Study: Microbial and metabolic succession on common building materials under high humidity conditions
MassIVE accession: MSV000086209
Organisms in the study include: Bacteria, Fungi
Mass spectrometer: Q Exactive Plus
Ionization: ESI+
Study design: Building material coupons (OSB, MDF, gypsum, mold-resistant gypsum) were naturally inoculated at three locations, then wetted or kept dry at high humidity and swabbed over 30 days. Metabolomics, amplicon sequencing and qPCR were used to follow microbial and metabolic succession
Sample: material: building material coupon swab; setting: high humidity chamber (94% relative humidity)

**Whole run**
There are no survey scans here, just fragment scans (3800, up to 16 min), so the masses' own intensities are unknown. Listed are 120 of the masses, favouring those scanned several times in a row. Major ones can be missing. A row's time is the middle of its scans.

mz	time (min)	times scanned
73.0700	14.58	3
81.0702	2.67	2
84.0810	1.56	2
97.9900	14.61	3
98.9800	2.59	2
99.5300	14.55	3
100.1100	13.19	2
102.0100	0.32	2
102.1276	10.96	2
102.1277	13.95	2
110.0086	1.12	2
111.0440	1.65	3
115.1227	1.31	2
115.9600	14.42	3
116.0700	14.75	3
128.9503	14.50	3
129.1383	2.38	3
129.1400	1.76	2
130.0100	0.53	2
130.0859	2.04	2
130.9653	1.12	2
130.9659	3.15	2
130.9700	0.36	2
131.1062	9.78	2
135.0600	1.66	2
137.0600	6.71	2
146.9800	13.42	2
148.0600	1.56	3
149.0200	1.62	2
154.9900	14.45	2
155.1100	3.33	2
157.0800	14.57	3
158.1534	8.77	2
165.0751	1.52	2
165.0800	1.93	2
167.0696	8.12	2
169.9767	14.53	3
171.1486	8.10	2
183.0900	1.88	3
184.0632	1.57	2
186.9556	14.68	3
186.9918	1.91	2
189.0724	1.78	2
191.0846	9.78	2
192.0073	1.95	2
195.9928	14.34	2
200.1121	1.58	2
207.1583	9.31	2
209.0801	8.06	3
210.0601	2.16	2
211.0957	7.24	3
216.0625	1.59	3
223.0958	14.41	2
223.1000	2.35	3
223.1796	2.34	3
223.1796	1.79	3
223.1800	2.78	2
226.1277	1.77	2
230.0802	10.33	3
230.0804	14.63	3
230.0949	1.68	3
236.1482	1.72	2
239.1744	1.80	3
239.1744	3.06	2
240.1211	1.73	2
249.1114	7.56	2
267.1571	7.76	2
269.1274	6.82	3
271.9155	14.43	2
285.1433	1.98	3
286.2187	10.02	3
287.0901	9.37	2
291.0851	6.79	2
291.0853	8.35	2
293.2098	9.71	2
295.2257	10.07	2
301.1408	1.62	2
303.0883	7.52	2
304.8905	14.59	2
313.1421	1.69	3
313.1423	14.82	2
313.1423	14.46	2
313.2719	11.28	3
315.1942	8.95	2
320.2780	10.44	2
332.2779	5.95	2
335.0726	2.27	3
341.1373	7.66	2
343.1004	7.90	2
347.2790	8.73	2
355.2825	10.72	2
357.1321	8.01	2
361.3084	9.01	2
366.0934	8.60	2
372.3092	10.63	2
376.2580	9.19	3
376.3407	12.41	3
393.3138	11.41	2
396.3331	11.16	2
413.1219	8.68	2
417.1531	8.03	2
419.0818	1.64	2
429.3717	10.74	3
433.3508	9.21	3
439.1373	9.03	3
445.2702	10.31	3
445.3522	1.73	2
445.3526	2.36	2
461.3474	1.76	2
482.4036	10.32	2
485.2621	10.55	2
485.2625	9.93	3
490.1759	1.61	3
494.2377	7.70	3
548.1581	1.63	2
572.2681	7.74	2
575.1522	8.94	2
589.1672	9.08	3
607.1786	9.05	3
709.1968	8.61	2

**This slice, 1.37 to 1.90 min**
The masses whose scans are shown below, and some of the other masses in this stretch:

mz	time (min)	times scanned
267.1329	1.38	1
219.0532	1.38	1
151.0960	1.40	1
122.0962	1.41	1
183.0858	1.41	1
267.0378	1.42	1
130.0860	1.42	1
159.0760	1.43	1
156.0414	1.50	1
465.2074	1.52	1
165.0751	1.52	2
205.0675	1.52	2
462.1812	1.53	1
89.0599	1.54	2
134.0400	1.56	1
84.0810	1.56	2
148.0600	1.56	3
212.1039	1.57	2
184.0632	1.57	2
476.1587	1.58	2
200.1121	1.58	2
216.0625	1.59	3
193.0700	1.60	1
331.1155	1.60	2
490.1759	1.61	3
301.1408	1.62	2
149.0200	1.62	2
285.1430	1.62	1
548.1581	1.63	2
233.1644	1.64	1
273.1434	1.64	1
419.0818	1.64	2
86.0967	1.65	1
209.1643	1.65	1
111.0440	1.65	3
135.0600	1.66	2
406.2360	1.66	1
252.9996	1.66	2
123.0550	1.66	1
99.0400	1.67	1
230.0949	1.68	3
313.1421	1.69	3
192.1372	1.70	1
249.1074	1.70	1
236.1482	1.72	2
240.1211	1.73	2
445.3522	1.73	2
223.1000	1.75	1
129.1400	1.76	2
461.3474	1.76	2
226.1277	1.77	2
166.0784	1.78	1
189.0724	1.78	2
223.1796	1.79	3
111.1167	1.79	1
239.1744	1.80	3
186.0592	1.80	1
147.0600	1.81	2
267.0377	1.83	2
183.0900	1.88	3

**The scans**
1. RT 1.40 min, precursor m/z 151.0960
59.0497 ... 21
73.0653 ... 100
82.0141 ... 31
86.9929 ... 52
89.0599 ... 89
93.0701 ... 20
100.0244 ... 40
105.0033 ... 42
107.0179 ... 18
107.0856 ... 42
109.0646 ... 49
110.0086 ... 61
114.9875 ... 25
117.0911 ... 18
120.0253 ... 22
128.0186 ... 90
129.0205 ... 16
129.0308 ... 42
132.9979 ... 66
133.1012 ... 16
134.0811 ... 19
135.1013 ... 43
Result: C6H15O4+; most likely C6H14O4 as [M+H]+. No structure assigned. Some main peaks are unassigned, so the spectrum may be mixed.

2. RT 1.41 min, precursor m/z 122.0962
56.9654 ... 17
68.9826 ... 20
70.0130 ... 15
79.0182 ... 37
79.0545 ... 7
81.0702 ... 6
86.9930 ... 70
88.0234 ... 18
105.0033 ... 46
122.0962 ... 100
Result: Composition C8H12N+; not identified further. A better scan would help confirm this. Some main peaks are unassigned, so the spectrum may be mixed.

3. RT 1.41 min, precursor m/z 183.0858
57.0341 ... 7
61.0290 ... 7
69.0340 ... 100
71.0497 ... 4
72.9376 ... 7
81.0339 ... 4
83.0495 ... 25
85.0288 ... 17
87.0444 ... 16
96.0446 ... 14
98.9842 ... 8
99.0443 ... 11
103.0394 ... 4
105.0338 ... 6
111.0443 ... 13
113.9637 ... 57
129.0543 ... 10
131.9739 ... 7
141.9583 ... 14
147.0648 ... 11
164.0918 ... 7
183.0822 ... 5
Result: Tentatively Mannitol, OCC(O)C(O)C(O)C(O)CO or a related isomer (C6H14O6, [M+H]+).
Annotated peaks:
  147.0648 C6H11O4+ (loss of 2 H2O)
  129.0543 C6H9O3+ (loss of 3 H2O)
  111.0443 C6H7O2+
  99.0443 C5H7O2+
  87.0444 C4H7O2+
  85.0288 C4H5O2+
  83.0495 C5H7O+
  81.0339 C5H5O+
  71.0497 C4H7O+
  69.0340 C4H5O+
  61.0290 C2H5O2+ (loss of C4H10O4)
  57.0341 C3H5O+

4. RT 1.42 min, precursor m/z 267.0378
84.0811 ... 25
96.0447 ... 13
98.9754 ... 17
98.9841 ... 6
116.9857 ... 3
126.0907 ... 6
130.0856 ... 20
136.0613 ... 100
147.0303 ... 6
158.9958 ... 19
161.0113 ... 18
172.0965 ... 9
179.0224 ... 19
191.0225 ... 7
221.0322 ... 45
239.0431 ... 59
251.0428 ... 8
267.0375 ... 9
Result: Likely metal adduct ion. A better scan would help confirm this.

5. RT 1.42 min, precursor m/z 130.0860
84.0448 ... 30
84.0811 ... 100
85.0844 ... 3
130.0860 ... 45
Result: Tentatively Pipecolic acid, O=C(O)C1CCCCN1 (C6H11NO2, [M+H]+). Likely class: Carboxylic acids and derivatives.
Annotated peaks:
  130.0860 C6H12NO2+ precursor
  84.0811 C5H10N+ (loss of CH2O2)
  84.0448 C4H6NO+ (loss of C2H6O)
Candidates for C6H11NO2 [M+H]+, with the chance of each:
  Pipecolic acid, O=C(O)C1CCCCN1, p=70%
  something else, p=30%

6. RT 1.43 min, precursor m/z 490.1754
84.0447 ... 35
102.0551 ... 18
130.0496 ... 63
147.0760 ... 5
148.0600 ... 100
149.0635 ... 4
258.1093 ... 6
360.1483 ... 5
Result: Probably not a sample metabolite as such: magnesium adduct ion, MgC17H30N4O11+.

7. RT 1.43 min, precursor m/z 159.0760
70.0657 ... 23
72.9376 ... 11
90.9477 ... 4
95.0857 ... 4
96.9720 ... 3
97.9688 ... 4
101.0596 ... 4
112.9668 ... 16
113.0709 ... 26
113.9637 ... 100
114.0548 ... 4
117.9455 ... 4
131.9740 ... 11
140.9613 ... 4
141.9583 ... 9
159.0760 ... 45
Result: Ion formula probably C6H11N2O3+. Some main peaks are unassigned, so the spectrum may be mixed.

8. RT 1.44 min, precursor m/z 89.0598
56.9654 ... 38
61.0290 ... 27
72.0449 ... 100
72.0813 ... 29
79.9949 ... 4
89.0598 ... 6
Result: Composition C4H9O2+; not identified further. A better scan would help confirm this. Some main peaks are unassigned, so the spectrum may be mixed.

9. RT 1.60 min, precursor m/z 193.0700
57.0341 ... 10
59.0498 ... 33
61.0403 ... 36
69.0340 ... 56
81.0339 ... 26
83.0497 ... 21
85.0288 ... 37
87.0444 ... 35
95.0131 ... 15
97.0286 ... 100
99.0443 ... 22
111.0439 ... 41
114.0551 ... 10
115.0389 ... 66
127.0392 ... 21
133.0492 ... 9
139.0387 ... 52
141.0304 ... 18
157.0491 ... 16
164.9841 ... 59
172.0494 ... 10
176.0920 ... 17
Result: C7H13O6+; most likely C7H12O6 as [M+H]+. No structure assigned.
Annotated peaks:
  157.0491 C7H9O4+ (loss of 2 H2O)
  139.0387 C7H7O3+ (loss of 3 H2O)
  133.0492 C5H9O4+ (loss of C2H4O2)
  127.0392 C6H7O3+
  115.0389 C5H7O3+ (loss of C2H6O3)
  111.0439 C6H7O2+
  99.0443 C5H7O2+ (loss of C2H6O4)
  97.0286 C5H5O2+
  95.0131 C5H3O2+
  87.0444 C4H7O2+ (loss of C3H6O4)
  85.0288 C4H5O2+ (loss of C3H8O4)
  83.0497 C5H7O+ (loss of C2H6O5)
  81.0339 C5H5O+
  69.0340 C4H5O+ (loss of C3H8O5)
  59.0498 C3H7O+ (loss of C4H6O5)
  57.0341 C3H5O+ (loss of C4H8O5)

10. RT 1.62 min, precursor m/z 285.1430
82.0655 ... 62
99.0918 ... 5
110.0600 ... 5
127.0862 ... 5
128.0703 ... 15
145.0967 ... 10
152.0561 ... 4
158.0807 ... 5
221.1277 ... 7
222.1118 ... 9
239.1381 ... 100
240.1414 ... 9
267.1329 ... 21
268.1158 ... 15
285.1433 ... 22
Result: C13H21N2O5+; most likely C13H20N2O5 as [M+H]+. No structure assigned. Likely class: Carboxylic acids and derivatives.
Annotated peaks:
  285.1433 C13H21N2O5+ precursor
  267.1329 C13H19N2O4+ (loss of H2O)
  239.1381 C12H19N2O3+ (loss of CH2O2)
  222.1118 C12H16NO3+ (loss of CH5NO2)
  221.1277 C12H17N2O2+ (loss of CH2O2 + H2O)
  158.0807 C7H12NO3+ (loss of C6H9NO2)
  152.0561 C4H10NO5+ (loss of C9H11N)
  145.0967 C6H13N2O2+ (loss of C7H8O3)
  128.0703 C6H10NO2+ (loss of C7H11NO3)
  127.0862 C6H11N2O+ (loss of C7H10O4)
  110.0600 C6H8NO+ (loss of C7H13NO4)
  99.0918 C5H11N2+ (loss of C8H10O5)
  82.0655 C5H8N+

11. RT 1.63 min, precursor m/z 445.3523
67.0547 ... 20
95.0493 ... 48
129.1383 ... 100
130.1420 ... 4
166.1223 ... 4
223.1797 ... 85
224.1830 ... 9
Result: Composition C26H45N4O2+; not identified further.
Annotated peaks:
  223.1797 C13H23N2O+
  166.1223 C10H16NO+
  129.1383 C7H17N2+
  95.0493 C6H7O+
  67.0547 C5H7+

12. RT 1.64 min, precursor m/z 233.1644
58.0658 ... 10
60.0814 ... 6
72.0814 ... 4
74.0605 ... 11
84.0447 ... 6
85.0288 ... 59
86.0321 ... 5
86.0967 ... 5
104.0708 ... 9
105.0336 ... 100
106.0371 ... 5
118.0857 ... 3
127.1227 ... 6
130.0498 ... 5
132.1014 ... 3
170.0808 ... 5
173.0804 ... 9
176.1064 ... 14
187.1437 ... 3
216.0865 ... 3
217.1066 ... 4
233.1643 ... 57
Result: C14H21N2O+; most likely C14H20N2O as [M+H]+. No structure assigned. Likely class: Benzene and substituted derivatives.
Annotated peaks:
  233.1643 C14H21N2O+ precursor
  176.1064 C11H14NO+ (loss of C3H7N)
  127.1227 C7H15N2+ (loss of C7H6O)
  105.0336 C7H5O+ (loss of C7H16N2)
  86.0967 C5H12N+ (loss of C9H9NO)
  84.0447 C4H6NO+ (loss of C10H15N)
  74.0605 C3H8NO+ (loss of C11H13N)
  60.0814 C3H10N+ (loss of C11H11NO)
  58.0658 C3H8N+ (loss of C11H13NO)

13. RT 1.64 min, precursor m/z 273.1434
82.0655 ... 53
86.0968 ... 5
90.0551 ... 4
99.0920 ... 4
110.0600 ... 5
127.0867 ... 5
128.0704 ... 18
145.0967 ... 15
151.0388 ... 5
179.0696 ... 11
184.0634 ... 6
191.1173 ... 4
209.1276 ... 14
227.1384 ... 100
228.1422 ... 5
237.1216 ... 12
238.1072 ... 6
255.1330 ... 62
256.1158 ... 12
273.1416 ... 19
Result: C12H21N2O5+; most likely C12H20N2O5 as [M+H]+. No structure assigned. Likely class: Carboxylic acids and derivatives.
Annotated peaks:
  273.1416 C12H21N2O5+ precursor
  255.1330 C12H19N2O4+ (loss of H2O)
  238.1072 C12H16NO4+ (loss of H2O + NH3)
  227.1384 C11H19N2O3+ (loss of CH2O2)
  209.1276 C11H17N2O2+ (loss of CH2O2 + H2O)
  191.1173 C11H15N2O+
  179.0696 C10H11O3+
  145.0967 C6H13N2O2+ (loss of C6H8O3)
  128.0704 C6H10NO2+ (loss of C6H11NO3)
  127.0867 C6H11N2O+ (loss of C6H10O4)
  110.0600 C6H8NO+ (loss of C6H13NO4)
  99.0920 C5H11N2+ (loss of C7H10O5)
  86.0968 C5H12N+ (loss of C7H9NO5)
  82.0655 C5H8N+ (loss of C7H13NO5)

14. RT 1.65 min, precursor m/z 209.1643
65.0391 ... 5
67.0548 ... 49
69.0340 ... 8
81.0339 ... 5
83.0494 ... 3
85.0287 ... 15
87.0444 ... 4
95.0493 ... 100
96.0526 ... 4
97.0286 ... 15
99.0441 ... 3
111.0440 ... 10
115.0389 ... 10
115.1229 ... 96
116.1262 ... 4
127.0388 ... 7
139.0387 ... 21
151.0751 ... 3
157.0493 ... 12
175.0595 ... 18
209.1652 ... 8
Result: C12H21N2O+; most likely C12H20N2O as [M+H]+. No structure assigned.
Annotated peaks:
  209.1652 C12H21N2O+ precursor
  115.1229 C6H15N2+ (loss of C6H6O)
  95.0493 C6H7O+ (loss of C6H14N2)
  81.0339 C5H5O+ (loss of C7H16N2)
  69.0340 C4H5O+ (loss of C8H16N2)
  67.0548 C5H7+ (loss of C7H14N2O)
  65.0391 C5H5+ (loss of C7H16N2O)
Candidates for C12H20N2O [M+H]+, with the chance of each:
  1-[(2R,5S)-2,5-dimethylpiperazin-1-yl]hexa-2,4-dien-1-one, CC=CC=CC(=O)N1CC(C)NCC1C, p=9%
  1-(2,6-dimethylpiperazin-1-yl)hexa-2,4-dien-1-one, CC=CC=CC(=O)N1C(C)CNCC1C, p=8%
  something else, p=83%

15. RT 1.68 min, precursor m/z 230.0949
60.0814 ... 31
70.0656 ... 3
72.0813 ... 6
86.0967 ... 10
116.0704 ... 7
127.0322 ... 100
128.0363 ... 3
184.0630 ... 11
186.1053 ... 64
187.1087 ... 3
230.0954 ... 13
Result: [M+H]+ of Ergothioneine (C9H15N3O2S); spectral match. C[N+](C)(C)C(Cc1c[nH]c(=S)[nH]1)C(=O)[O-]. Belongs to Carboxylic acids and derivatives.
Annotated peaks:
  230.0954 C9H16N3O2S+ precursor
  186.1053 C8H16N3S+ (loss of CO2)
  127.0322 C5H7N2S+ (loss of C4H9NO2)
  60.0814 C3H10N+ protonated trimethylamine

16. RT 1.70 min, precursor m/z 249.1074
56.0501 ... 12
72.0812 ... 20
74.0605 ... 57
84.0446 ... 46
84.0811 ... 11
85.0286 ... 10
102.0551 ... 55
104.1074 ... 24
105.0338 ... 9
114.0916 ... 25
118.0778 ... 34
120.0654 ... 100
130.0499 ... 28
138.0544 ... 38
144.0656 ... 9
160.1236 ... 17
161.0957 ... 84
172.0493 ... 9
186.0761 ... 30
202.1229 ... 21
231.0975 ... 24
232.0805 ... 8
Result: C9H17N2O6+; most likely C9H16N2O6 as [M+H]+. No structure assigned. Likely class: Carboxylic acids and derivatives.
Annotated peaks:
  232.0805 C9H14NO6+ (loss of NH3)
  231.0975 C9H15N2O5+ (loss of H2O)
  186.0761 C8H12NO4+ (loss of CH5NO2)
  144.0656 C6H10NO3+ (loss of C3H7NO3)
  138.0544 C7H8NO2+
  130.0499 C5H8NO3+ (loss of C4H9NO3)
  120.0654 C4H10NO3+ (loss of C5H7NO3)
  114.0916 C6H12NO+ (loss of C3H5NO5)
  105.0338 C7H5O+
  104.1074 C5H14NO+ (loss of C4H3NO5)
  102.0551 C4H8NO2+ (loss of C5H9NO4)
  85.0286 C4H5O2+ (loss of C5H12N2O4)
  84.0811 C5H10N+ (loss of C4H7NO6)
  84.0446 C4H6NO+ (loss of C5H11NO5)
  74.0605 C3H8NO+ (loss of C6H9NO5)
  72.0812 C4H10N+ (loss of C5H7NO6)
  56.0501 C3H6N+ (loss of C6H11NO6)
Candidates for C9H16N2O6 [M+H]+, with the chance of each:
  gamma-glutamylthreonine, CC(O)C(NC(=O)CCC(N)C(=O)O)C(=O)O, p=35%
  something else, p=65%

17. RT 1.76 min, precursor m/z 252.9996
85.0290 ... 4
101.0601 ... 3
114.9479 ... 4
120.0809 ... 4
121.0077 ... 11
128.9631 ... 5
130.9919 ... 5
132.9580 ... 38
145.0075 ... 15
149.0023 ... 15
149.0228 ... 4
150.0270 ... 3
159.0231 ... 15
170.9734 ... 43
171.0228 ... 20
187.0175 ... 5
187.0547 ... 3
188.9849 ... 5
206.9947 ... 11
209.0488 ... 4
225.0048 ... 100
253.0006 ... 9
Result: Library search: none. No formula scored well. Mass differences fit CO to 225.0048, CH2O2 to 206.9947.

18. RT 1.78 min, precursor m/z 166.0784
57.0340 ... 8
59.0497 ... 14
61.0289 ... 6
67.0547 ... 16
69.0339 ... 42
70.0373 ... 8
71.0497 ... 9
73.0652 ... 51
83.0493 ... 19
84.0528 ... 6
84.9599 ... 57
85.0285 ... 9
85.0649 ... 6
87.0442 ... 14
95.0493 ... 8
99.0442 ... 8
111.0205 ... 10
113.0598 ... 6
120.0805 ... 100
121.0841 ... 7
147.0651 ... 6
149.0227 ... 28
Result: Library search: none. No formula scored well.

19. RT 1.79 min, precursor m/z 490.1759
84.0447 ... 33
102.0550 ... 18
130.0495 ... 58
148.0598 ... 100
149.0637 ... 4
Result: Probably not a sample metabolite as such: magnesium adduct ion, MgC17H30N4O11+.

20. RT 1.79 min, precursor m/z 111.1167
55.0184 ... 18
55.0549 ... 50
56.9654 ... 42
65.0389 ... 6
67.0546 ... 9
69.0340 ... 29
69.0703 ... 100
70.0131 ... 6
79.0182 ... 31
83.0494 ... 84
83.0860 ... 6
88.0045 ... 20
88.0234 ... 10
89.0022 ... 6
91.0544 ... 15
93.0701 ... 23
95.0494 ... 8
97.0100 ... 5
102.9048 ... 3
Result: Ion formula probably C8H15+.

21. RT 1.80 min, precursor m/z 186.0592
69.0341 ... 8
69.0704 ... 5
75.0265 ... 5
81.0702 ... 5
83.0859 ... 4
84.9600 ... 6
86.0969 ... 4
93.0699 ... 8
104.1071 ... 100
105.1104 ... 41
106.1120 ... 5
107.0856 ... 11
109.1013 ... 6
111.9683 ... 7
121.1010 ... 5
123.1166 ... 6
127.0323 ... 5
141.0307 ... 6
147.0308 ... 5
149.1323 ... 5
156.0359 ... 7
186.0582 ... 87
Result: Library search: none. No formula scored well. Low-mass fragments fit 107.0856 C8H11+, 93.0699 C7H9+, 81.0702 C6H9+, 69.0704 C5H9+, 69.0341 C4H5O+.

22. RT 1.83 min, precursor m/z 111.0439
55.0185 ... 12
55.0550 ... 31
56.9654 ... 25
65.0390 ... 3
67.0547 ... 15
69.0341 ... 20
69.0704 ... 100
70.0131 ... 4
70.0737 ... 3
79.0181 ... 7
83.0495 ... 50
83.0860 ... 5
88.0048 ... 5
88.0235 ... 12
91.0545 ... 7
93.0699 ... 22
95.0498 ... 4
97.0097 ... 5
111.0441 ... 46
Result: C6H7O2+; most likely C6H6O2 as [M+H]+. No structure assigned.

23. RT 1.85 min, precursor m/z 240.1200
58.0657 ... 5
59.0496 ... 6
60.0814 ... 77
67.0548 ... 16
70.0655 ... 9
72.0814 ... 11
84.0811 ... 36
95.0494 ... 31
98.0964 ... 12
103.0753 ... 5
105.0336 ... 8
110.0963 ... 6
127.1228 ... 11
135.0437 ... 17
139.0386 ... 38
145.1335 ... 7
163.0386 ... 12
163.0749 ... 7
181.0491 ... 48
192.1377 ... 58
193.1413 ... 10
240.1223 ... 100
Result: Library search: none. No formula scored well. Low-mass fragments fit 110.0963 C7H12N+, 103.0753 C5H11O2+, 98.0964 C6H12N+, 84.0811 C5H10N+, 72.0814 C4H10N+, 70.0655 C4H8N+, 67.0548 C5H7+, 60.0814 C3H10N+, 59.0496 C3H7O+, 58.0657 C3H8N+. Commonly read as 84.0811 (lysine or pipecolate immonium), though other structures fit.

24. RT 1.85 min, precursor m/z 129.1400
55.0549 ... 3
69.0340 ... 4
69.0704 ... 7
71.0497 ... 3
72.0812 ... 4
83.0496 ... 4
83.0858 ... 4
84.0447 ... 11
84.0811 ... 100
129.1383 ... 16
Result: C7H17N2+; most likely C7H16N2 as [M+H]+. No structure assigned.
Annotated peaks:
  129.1383 C7H17N2+ precursor
  84.0811 C5H10N+ (loss of C2H7N)
  83.0858 C6H11+ (loss of CH6N2)
  72.0812 C4H10N+ (loss of C3H7N)
  69.0704 C5H9+ (loss of C2H8N2)

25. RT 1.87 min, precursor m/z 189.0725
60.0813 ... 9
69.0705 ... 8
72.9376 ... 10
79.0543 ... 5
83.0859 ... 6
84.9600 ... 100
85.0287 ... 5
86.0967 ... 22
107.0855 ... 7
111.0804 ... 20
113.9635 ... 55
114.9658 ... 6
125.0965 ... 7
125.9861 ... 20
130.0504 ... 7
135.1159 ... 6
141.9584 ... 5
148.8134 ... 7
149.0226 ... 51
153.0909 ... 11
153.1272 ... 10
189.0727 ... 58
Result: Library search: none. No formula scored well. Low-mass fragments fit 79.0543 C6H7+.

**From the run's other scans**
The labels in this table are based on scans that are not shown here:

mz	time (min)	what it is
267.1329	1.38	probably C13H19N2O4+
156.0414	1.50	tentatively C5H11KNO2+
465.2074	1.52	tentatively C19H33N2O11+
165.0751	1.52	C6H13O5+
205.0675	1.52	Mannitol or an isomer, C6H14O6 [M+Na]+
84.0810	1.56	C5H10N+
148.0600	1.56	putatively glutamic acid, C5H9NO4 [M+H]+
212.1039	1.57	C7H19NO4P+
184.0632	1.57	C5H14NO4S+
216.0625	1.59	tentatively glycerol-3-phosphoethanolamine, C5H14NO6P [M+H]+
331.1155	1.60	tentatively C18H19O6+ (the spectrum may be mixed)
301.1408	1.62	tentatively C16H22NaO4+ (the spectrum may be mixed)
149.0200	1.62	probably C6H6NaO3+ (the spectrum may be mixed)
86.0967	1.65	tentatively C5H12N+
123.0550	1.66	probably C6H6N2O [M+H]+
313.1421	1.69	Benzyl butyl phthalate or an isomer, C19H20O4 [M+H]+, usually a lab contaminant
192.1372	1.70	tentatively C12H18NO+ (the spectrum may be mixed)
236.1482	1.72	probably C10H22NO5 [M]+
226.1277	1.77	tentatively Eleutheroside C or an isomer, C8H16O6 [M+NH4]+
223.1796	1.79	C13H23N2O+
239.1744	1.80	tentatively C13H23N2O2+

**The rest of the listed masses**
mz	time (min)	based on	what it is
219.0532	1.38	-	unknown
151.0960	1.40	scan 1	probably C6H14O4 [M+H]+ (the spectrum may be mixed)
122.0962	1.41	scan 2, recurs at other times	probably C8H12N+ (the spectrum may be mixed) (perhaps background, or a peak's tail)
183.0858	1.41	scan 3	tentatively Mannitol or an isomer, C6H14O6 [M+H]+
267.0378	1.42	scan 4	probably a metal adduct ion
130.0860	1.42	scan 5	tentatively Pipecolic acid, C6H11NO2 [M+H]+
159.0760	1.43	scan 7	tentatively C6H11N2O3+ (the spectrum may be mixed)
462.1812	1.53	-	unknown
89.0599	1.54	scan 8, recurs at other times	probably C4H9O2+ (the spectrum may be mixed) (perhaps background, or a peak's tail)
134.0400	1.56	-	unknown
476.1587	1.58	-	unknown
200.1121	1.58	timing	probably [M+NH4]+ of the molecule that gives 205.0675 (Mannitol or an isomer)
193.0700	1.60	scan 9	probably C7H12O6 [M+H]+
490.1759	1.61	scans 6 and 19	probably a magnesium adduct ion
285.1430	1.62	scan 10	probably C13H20N2O5 [M+H]+
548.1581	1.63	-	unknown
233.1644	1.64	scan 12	probably C14H20N2O [M+H]+
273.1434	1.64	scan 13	probably C12H20N2O5 [M+H]+
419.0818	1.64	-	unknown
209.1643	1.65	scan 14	probably C12H20N2O [M+H]+
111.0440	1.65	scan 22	probably C6H6O2 [M+H]+
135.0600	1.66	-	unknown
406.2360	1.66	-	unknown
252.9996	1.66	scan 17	unknown
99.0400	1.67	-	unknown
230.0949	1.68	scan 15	putatively Ergothioneine, C9H15N3O2S [M+H]+
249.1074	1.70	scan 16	probably C9H16N2O6 [M+H]+
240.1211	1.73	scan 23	unknown
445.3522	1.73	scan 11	C26H45N4O2+
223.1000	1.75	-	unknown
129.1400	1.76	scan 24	probably C7H16N2 [M+H]+
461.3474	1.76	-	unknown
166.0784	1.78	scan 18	unknown
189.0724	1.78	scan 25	unknown
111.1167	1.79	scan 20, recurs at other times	tentatively C8H15+ (perhaps background, or a peak's tail)
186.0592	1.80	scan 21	unknown
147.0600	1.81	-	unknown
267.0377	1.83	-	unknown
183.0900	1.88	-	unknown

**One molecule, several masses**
- At 1.52 min, 2 masses probably come from one molecule, Mannitol or an isomer (C6H14O6): 205.0675 [M+Na]+ and 200.1121 [M+NH4]+.